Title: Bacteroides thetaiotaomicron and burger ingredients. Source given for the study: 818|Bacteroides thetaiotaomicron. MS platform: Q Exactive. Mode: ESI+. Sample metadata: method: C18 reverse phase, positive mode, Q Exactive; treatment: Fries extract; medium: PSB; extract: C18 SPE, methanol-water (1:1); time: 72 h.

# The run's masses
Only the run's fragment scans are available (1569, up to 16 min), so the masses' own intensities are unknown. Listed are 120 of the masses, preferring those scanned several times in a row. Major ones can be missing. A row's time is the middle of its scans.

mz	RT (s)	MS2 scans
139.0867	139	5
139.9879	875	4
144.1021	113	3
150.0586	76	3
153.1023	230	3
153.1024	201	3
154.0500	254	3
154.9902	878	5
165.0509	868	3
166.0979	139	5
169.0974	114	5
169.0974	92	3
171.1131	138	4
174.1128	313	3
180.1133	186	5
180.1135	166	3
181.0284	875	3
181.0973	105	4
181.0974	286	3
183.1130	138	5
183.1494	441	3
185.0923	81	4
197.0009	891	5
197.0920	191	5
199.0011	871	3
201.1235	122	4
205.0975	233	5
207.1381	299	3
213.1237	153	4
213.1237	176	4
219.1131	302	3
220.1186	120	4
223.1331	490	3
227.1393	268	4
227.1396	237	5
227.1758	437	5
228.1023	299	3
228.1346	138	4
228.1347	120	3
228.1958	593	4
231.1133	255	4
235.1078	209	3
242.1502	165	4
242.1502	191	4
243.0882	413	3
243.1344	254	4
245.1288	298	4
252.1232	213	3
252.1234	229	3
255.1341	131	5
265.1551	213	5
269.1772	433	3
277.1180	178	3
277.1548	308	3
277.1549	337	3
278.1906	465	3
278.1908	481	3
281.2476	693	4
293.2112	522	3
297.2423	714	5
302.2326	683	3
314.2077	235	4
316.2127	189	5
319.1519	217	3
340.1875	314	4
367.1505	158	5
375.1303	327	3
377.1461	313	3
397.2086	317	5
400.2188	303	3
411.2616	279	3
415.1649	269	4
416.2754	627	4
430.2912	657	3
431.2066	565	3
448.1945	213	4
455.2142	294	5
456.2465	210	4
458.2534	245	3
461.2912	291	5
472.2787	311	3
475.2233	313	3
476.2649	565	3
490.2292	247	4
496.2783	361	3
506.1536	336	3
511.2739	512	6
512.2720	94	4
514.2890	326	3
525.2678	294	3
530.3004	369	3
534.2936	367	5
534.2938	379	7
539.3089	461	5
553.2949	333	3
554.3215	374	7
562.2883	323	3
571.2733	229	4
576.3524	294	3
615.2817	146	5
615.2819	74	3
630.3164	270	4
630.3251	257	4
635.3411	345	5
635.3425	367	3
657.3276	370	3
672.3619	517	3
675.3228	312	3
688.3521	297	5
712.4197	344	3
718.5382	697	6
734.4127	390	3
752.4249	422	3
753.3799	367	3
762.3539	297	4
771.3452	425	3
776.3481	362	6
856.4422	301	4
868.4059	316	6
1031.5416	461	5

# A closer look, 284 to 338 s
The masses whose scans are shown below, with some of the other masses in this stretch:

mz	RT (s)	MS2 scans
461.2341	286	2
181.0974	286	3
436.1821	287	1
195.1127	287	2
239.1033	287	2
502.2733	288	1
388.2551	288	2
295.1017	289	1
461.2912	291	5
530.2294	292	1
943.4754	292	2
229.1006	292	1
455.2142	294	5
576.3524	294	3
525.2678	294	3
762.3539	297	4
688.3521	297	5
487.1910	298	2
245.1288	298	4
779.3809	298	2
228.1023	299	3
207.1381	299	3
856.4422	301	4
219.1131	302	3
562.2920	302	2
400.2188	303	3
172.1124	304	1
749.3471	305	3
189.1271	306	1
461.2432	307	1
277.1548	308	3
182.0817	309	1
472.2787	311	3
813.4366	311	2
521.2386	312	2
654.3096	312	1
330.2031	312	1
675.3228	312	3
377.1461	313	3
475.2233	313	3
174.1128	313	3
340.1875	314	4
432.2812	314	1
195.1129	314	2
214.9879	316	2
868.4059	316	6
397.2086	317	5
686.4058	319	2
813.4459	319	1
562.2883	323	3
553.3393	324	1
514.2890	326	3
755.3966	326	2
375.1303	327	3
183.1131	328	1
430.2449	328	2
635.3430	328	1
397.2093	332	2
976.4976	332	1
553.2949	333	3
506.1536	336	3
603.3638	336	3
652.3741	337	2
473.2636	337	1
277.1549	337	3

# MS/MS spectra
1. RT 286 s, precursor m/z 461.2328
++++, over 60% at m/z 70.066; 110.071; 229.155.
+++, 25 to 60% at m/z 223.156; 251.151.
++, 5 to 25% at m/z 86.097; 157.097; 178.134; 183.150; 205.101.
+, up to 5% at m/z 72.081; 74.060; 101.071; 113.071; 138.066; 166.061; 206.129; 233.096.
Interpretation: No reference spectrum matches. Tentative formulas, best first: C22H33N6O3S+ 0.10. Fragments with one fitting formula: 157.097 C7H13N2O2+, 110.071 C5H8N3+, 86.097 C5H12N+, 70.066 C4H8N+. Possible markers: 110.071 (histidine immonium), 70.066 (proline immonium).

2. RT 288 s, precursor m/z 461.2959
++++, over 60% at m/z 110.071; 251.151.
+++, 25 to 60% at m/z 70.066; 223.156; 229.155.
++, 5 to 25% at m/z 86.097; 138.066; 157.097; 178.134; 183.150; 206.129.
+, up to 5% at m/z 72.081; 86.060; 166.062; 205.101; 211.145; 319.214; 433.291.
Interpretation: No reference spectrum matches. No confident formula. Fragments with one fitting formula: 157.097 C7H13N2O2+, 138.066 C6H8N3O+, 110.071 C5H8N3+, 86.097 C5H12N+, 70.066 C4H8N+. Possible markers: 110.071 (histidine immonium), 70.066 (proline immonium).

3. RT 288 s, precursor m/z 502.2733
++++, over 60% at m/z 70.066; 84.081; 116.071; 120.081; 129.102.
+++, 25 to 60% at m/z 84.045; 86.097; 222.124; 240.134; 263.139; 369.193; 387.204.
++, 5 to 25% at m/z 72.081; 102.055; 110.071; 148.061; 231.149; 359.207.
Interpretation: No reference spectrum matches. Tentative formulas, best first: C27H40N3O4S+ 0.11. Fragments with one fitting formula: 148.061 C5H10NO4+, 129.102 C6H13N2O+, 120.081 C8H10N+, 116.071 C5H10NO2+, 110.071 C5H8N3+, 102.055 C4H8NO2+, 86.097 C5H12N+, 84.081 C5H10N+, 84.045 C4H6NO+, 72.081 C4H10N+, 70.066 C4H8N+. Possible markers: 120.081 (phenylalanine immonium), 86.097 (leucine or isoleucine immonium), 84.081 (lysine or pipecolate immonium).

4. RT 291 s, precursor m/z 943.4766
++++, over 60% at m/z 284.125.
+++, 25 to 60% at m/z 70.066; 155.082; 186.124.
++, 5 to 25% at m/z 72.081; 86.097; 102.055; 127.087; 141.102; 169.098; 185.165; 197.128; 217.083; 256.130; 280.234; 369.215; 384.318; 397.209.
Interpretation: Best ion formula, uncertain: C40H67N10O16+.
Peak formulas, by exact mass:
  70.066 C4H8N+
  72.081 C4H10N+
  86.097 C5H12N+
  102.055 C4H8NO2+
  127.087 C6H11N2O+
  141.102 C7H13N2O+
  155.082 C7H11N2O2+
  169.098 C8H13N2O2+
  185.165 C10H21N2O+
  186.124 C8H16N3O2+
  197.128 C10H17N2O2+
  280.234 C11H30N5O3+
  384.318 C17H38N9O+

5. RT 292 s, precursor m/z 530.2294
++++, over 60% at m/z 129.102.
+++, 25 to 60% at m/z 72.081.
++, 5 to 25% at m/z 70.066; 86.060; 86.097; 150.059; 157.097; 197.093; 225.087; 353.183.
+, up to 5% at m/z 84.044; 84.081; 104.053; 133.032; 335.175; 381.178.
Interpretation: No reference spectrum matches. No confident formula. Fragments with one fitting formula: 157.097 C7H13N2O2+, 129.102 C6H13N2O+, 86.097 C5H12N+, 86.060 C4H8NO+, 72.081 C4H10N+, 70.066 C4H8N+.

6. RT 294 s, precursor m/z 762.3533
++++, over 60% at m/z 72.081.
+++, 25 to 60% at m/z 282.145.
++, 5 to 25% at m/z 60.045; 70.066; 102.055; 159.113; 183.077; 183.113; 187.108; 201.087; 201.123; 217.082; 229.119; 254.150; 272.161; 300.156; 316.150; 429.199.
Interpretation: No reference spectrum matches. No confident formula. Fragments with one fitting formula: 159.113 C7H15N2O2+, 102.055 C4H8NO2+, 72.081 C4H10N+, 70.066 C4H8N+, 60.045 C2H6NO+.

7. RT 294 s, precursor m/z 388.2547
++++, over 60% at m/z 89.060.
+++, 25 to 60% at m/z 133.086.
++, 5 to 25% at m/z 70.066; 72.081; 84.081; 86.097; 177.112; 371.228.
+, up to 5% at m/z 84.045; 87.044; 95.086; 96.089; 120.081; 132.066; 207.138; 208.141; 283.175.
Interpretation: [M+NH4]+ of C16H34O9, probably Octaethylene glycol, OCCOCCOCCOCCOCCOCCOCCOCCO.
Peak formulas, by exact mass:
  87.044 C4H7O2+
  89.060 C4H9O2+
  95.086 C7H11+
  133.086 C6H13O3+
  177.112 C8H17O4+
  371.228 C16H35O9+ (NH3 lost)
Structure candidates for C16H34O9 [M+NH4]+, most likely first:
  89% Octaethylene glycol, OCCOCCOCCOCCOCCOCCOCCOCCO
  11% not listed

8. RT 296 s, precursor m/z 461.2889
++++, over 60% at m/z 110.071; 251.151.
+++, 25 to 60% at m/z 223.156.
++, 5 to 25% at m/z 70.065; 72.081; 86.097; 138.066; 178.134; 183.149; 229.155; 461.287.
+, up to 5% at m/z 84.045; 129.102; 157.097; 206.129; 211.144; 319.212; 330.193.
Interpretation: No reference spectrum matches. No confident formula. Fragments with one fitting formula: 138.066 C6H8N3O+, 110.071 C5H8N3+, 86.097 C5H12N+, 72.081 C4H10N+, 70.065 C4H8N+. Possible markers: 110.071 (histidine immonium), 70.065 (proline immonium).

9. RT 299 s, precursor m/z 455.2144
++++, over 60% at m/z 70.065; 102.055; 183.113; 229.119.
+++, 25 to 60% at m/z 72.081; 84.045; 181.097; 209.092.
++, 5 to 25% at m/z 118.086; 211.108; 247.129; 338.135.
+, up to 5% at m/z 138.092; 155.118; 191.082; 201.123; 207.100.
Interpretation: C20H31N4O8+; most likely C20H30N4O8 as [M+H]+. No structure assigned.
Peak formulas, by exact mass:
  70.065 C4H8N+
  72.081 C4H10N+
  84.045 C4H6NO+
  102.055 C4H8NO2+
  118.086 C5H12NO2+
  181.097 C9H13N2O2+
  183.113 C9H15N2O2+
  191.082 C10H11N2O2+
  209.092 C10H13N2O3+
  211.108 C10H15N2O3+
  229.119 C10H17N2O4+
  247.129 C10H19N2O5+
  338.135 C15H20N3O6+ (C5H11NO2 lost)
Structure candidates for C20H32N4O9 [M+H-H2O]+, most likely first:
  10% CC(C)C(NC(=O)C(CCC(=O)O)NC(=O)C1CCCN1C(=O)C(N)CCC(=O)O)C(=O)O (in silico)
  90% not listed

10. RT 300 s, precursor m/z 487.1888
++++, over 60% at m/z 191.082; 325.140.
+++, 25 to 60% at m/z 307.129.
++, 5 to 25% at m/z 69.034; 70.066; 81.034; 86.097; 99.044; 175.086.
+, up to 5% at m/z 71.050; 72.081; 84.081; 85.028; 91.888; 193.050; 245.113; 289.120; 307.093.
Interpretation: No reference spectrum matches. No confident formula. Fragments with one fitting formula: 99.044 C5H7O2+, 86.097 C5H12N+, 81.034 C5H5O+, 70.066 C4H8N+, 69.034 C4H5O+. Possible markers: 70.066 (proline immonium).

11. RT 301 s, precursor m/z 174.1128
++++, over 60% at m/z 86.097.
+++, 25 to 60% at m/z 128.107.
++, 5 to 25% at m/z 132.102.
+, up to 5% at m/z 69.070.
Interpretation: Tentatively N-acetyl-l-leucine, CC(=O)NC(CC(C)C)C(=O)O or a related isomer (C8H15NO3, [M+H]+). Likely class: Carboxylic acids and derivatives.
Peak formulas, by exact mass:
  86.097 C5H12N+ (C3H4O3 lost)
  128.107 C7H14NO+ (CH2O2 lost)
  132.102 C6H14NO2+ (C2H2O lost)

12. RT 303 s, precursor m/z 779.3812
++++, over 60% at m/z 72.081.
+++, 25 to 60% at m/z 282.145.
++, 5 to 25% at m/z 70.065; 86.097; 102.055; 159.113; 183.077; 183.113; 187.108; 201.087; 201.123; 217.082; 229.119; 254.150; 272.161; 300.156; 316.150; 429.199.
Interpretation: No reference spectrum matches. No confident formula. Fragments with one fitting formula: 159.113 C7H15N2O2+, 102.055 C4H8NO2+, 86.097 C5H12N+, 72.081 C4H10N+, 70.065 C4H8N+. Possible markers: 70.065 (proline immonium).

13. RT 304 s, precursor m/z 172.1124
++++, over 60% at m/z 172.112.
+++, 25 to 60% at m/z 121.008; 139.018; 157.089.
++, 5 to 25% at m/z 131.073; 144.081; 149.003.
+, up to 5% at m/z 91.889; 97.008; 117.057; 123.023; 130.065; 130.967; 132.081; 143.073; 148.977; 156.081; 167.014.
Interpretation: Best ion formula, uncertain: C12H14N+.

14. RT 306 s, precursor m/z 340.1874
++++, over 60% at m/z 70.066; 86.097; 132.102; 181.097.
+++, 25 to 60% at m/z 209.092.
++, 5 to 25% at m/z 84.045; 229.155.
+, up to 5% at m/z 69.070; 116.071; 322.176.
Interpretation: Tentatively CCC(C)C(NC(=O)C1CCC(=O)N1)C(=O)N1CCCC1C(=O)O or a related isomer (C16H25N3O5, [M+H]+).
Peak formulas, by exact mass:
  70.066 C4H8N+
  84.045 C4H6NO+
  86.097 C5H12N+
  116.071 C5H10NO2+
  132.102 C6H14NO2+
  181.097 C9H13N2O2+ (C7H13NO3 lost)
  209.092 C10H13N2O3+ (C6H13NO2 lost)
  229.155 C11H21N2O3+ (C5H5NO2 lost)
Structure candidates for C16H25N3O5 [M+H]+, most likely first:
  6% CCC(C)C(NC(=O)C1CCC(=O)N1)C(=O)N1CCCC1C(=O)O
  3% CC(C)CC(NC(=O)C1CCCN1C(=O)C1CCC(=O)N1)C(=O)O (in silico)
  3% CCC(C)C(NC(=O)C1CCCN1C(=O)C1CCC(=O)N1)C(=O)O (in silico)
  88% not listed

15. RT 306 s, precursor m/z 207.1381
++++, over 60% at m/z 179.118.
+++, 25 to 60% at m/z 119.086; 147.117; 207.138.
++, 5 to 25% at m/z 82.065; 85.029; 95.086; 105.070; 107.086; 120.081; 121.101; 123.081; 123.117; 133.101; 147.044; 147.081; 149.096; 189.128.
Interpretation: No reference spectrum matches. No confident formula. Mass differences fit H2O to 189.128, C2H4O2 to 147.117. Fragments with one fitting formula: 149.096 C10H13O+, 147.117 C11H15+, 133.101 C10H13+, 123.117 C9H15+, 123.081 C8H11O+, 121.101 C9H13+, 119.086 C9H11+, 107.086 C8H11+, 105.070 C8H9+, 95.086 C7H11+, 85.029 C4H5O2+.

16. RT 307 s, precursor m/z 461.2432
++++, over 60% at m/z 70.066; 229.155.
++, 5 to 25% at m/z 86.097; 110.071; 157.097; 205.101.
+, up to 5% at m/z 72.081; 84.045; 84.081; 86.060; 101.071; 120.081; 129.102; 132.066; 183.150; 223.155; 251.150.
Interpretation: Best ion formula, uncertain: C20H37N4O6S+. The call may need more than this one scan.
Peak formulas, by exact mass:
  70.066 C4H8N+
  72.081 C4H10N+
  86.097 C5H12N+
  101.071 C4H9N2O+
  110.071 C5H8N3+
  157.097 C7H13N2O2+
  229.155 C11H21N2O3+

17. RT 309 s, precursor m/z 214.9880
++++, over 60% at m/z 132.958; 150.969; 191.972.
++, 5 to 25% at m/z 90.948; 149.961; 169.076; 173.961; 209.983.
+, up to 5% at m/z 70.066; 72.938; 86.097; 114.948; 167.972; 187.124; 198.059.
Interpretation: Likely inorganic or metal-containing ion.

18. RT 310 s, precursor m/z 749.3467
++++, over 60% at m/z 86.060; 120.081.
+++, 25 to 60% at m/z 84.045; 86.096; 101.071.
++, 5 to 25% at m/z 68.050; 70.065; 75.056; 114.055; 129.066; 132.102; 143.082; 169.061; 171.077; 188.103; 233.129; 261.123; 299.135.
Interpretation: Best ion formula, uncertain: C33H49N8O12+.
Peak formulas, by exact mass:
  68.050 C4H6N+
  70.065 C4H8N+
  75.056 C2H7N2O+
  84.045 C4H6NO+
  86.060 C4H8NO+
  86.096 C5H12N+
  101.071 C4H9N2O+
  114.055 C5H8NO2+
  120.081 C8H10N+
  129.066 C5H9N2O2+
  132.102 C6H14NO2+
  143.082 C6H11N2O2+
  169.061 C7H9N2O3+
  171.077 C7H11N2O3+
  188.103 C7H14N3O3+
  233.129 C13H17N2O2+
  261.123 C14H17N2O3+

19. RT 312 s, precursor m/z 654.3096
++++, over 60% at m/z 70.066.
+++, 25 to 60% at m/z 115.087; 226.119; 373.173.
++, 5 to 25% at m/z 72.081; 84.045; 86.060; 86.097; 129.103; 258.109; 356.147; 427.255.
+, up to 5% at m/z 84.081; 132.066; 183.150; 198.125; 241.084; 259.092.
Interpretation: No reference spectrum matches. No confident formula. Fragments with one fitting formula: 129.103 C6H13N2O+, 115.087 C5H11N2O+, 86.097 C5H12N+, 86.060 C4H8NO+, 84.045 C4H6NO+, 72.081 C4H10N+, 70.066 C4H8N+. Possible markers: 86.097 (leucine or isoleucine immonium), 70.066 (proline immonium).

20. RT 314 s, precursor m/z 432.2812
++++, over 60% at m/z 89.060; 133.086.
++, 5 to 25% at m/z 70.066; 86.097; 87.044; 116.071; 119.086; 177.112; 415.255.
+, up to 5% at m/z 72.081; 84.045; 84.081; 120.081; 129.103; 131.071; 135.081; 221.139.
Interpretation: [M+NH4]+ of C18H38O10, probably Nonaethylene glycol, OCCOCCOCCOCCOCCOCCOCCOCCOCCO.
Peak formulas, by exact mass:
  87.044 C4H7O2+
  89.060 C4H9O2+
  119.086 C9H11+
  133.086 C6H13O3+
  177.112 C8H17O4+
  415.255 C18H39O10+ (NH3 lost)
Structure candidates for C18H38O10 [M+NH4]+, most likely first:
  85% Nonaethylene glycol, OCCOCCOCCOCCOCCOCCOCCOCCOCCO
  15% not listed

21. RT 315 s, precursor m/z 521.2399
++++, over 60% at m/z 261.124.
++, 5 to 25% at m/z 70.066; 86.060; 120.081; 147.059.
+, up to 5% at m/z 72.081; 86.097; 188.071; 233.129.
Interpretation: Best ion formula, uncertain: C28H33N4O6+.
Peak formulas, by exact mass:
  70.066 C4H8N+
  86.060 C4H8NO+
  120.081 C8H10N+
  261.124 C14H17N2O3+

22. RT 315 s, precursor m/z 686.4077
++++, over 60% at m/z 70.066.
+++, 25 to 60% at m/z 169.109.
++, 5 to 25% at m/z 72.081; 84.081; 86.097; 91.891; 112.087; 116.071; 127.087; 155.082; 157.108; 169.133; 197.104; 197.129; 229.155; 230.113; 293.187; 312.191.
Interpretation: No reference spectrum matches. No confident formula. Fragments with one fitting formula: 157.108 C6H13N4O+, 155.082 C7H11N2O2+, 127.087 C6H11N2O+, 116.071 C5H10NO2+, 112.087 C5H10N3+, 86.097 C5H12N+, 84.081 C5H10N+, 72.081 C4H10N+, 70.066 C4H8N+. Possible markers: 70.066 (proline immonium).

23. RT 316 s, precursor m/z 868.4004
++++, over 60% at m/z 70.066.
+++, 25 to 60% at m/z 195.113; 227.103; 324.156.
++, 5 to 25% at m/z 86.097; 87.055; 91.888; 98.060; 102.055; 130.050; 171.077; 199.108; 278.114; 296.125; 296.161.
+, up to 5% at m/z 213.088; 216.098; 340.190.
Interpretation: C37H58N9O15+; most likely C37H57N9O15 as [M+H]+. No structure assigned.
Peak formulas, by exact mass:
  70.066 C4H8N+
  86.097 C5H12N+
  87.055 C3H7N2O+
  98.060 C5H8NO+
  102.055 C4H8NO2+
  130.050 C5H8NO3+
  171.077 C7H11N2O3+
  195.113 C10H15N2O2+
  199.108 C9H15N2O3+
  216.098 C8H14N3O4+
  278.114 C13H16N3O4+

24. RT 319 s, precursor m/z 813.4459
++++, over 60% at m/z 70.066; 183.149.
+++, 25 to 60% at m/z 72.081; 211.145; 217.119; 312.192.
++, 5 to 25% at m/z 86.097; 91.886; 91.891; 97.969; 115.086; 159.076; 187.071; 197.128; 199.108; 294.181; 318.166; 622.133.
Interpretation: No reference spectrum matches. No confident formula. Fragments with one fitting formula: 159.076 C6H11N2O3+, 86.097 C5H12N+, 72.081 C4H10N+, 70.066 C4H8N+. Possible markers: 70.066 (proline immonium).

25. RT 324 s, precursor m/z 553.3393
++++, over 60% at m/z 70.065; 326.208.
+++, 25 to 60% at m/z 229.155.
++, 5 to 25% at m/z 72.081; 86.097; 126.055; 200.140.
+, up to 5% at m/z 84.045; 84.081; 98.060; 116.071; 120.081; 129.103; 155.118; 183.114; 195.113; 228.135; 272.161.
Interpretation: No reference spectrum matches. Tentative formulas, best first: C31H45N4O5+ 0.12. Fragments with one fitting formula: 126.055 C6H8NO2+, 86.097 C5H12N+, 72.081 C4H10N+, 70.065 C4H8N+. Possible markers: 86.097 (leucine or isoleucine immonium), 70.065 (proline immonium).

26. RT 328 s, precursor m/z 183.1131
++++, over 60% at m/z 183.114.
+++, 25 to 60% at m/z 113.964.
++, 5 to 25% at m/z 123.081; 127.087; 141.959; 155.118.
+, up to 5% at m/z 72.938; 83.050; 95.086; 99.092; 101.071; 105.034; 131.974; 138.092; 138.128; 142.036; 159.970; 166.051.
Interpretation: Best ion formula, uncertain: C9H15N2O2+. This scan alone may not settle the call.
Peak formulas, by exact mass:
  83.050 C5H7O+ (C4H8N2O lost)
  95.086 C7H11+ (C2H4N2O2 lost)
  99.092 C5H11N2+ (C4H4O2 lost)
  101.071 C4H9N2O+ (C5H6O lost)
  105.034 C7H5O+
  123.081 C8H11O+ (CH4N2O lost)
  127.087 C6H11N2O+ (C3H4O lost)
  138.092 C8H12NO+ (CH3NO lost)
  155.118 C8H15N2O+ (CO lost)
  183.114 precursor

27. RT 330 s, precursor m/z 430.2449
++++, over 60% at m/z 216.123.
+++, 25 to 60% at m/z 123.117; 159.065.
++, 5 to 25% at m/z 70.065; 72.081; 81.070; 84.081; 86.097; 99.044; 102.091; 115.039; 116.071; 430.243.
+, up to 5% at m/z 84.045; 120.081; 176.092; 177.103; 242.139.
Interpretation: Best ion formula, uncertain: C21H36NO8+.
Peak formulas, by exact mass:
  70.065 C4H8N+
  72.081 C4H10N+
  81.070 C6H9+
  84.045 C4H6NO+
  84.081 C5H10N+
  86.097 C5H12N+
  99.044 C5H7O2+
  102.091 C5H12NO+
  115.039 C5H7O3+
  116.071 C5H10NO2+
  120.081 C8H10N+
  123.117 C9H15+
  159.065 C7H11O4+
  216.123 C10H18NO4+
  430.243 precursor
Structure candidates for C21H35NO8 [M+H]+, most likely first:
  14% CC1(C)CC(OC(=O)CCCC(=O)O)CC(C)(C)N1CCOC(=O)CCCC(=O)O (in silico)
  86% not listed

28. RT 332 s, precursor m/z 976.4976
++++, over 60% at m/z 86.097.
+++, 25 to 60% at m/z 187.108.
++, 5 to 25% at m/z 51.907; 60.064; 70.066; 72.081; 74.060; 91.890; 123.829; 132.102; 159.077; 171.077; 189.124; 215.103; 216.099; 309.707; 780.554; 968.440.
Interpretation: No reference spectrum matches. No confident formula. Fragments with one fitting formula: 171.077 C7H11N2O3+, 159.077 C6H11N2O3+, 132.102 C6H14NO2+, 86.097 C5H12N+, 74.060 C3H8NO+, 72.081 C4H10N+, 70.066 C4H8N+. Possible markers: 86.097 (leucine or isoleucine immonium), 70.066 (proline immonium).

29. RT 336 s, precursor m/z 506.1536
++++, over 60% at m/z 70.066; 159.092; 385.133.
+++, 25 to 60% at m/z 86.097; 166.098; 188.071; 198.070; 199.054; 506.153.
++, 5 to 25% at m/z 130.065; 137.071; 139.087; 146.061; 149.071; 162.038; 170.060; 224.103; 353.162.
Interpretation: C22H28N5O5S2+; most likely C22H27N5O5S2 as [M+H]+. No structure assigned.
Peak formulas, by exact mass:
  70.066 C4H8N+
  86.097 C5H12N+
  130.065 C9H8N+
  137.071 C7H9N2O+
  139.087 C7H11N2O+
  146.061 C9H8NO+
  149.071 C8H9N2O+
  159.092 C10H11N2+
  162.038 C9H8NS+
  166.098 C8H12N3O+
  188.071 C11H10NO2+
  198.070 C8H12N3OS+
  224.103 C10H14N3O3+
  353.162 C19H21N4O3+ (C3H7NO2S2 lost)
  385.133 C19H21N4O3S+ (C3H7NO2S lost)
  506.153 precursor

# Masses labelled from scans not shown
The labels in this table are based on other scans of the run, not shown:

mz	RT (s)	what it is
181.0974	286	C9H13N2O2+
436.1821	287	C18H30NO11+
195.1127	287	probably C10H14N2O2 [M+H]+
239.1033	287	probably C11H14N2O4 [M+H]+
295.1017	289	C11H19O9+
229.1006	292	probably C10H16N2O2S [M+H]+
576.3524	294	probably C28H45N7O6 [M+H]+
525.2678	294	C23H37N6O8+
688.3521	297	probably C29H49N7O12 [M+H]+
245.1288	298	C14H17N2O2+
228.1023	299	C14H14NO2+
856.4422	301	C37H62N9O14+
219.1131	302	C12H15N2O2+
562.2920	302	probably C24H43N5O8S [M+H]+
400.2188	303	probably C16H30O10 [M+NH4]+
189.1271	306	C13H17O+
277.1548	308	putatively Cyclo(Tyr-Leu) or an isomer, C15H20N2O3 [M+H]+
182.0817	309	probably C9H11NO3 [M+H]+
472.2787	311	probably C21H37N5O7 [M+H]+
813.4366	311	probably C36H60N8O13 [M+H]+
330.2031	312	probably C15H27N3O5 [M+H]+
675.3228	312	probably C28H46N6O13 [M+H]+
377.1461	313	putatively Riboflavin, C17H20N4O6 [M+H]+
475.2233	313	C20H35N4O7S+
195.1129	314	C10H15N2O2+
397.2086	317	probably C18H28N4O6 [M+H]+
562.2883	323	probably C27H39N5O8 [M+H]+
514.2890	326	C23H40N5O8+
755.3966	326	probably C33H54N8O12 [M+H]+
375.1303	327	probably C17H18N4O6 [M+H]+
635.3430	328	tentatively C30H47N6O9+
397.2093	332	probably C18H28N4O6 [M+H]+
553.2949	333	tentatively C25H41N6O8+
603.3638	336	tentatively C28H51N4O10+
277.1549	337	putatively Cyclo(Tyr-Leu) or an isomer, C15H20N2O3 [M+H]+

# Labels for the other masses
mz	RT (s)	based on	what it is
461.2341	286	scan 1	unknown
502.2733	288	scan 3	unknown
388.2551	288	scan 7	likely Octaethylene glycol, C16H34O9 [M+NH4]+, usually a lab contaminant
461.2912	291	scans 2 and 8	unknown
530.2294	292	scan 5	unknown
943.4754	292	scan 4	tentatively C40H67N10O16+
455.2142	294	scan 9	probably C20H30N4O8 [M+H]+
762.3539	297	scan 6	unknown
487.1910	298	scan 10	unknown
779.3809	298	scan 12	unknown
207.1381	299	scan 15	unknown
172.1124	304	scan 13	tentatively C12H14N+
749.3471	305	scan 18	tentatively C33H49N8O12+
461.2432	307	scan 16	tentatively C20H37N4O6S+
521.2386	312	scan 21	tentatively C28H33N4O6+
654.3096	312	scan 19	unknown
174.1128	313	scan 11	tentatively N-acetyl-l-leucine or an isomer, C8H15NO3 [M+H]+
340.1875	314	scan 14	tentatively CCC(C)C(NC(=O)C1CCC(=O)N1)C(=O)N1CCCC1C(=O)O or an isomer, C16H25N3O5 [M+H]+
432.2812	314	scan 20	likely Nonaethylene glycol, C18H38O10 [M+NH4]+, usually a lab contaminant
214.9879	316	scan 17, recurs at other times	probably an inorganic or metal-containing ion (perhaps background, or a peak's tail)
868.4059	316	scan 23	probably C37H57N9O15 [M+H]+
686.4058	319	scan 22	unknown
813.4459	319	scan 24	unknown
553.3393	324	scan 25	unknown
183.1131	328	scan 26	tentatively C9H15N2O2+
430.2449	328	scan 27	tentatively C21H36NO8+
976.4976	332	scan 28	unknown
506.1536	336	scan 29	probably C22H27N5O5S2 [M+H]+
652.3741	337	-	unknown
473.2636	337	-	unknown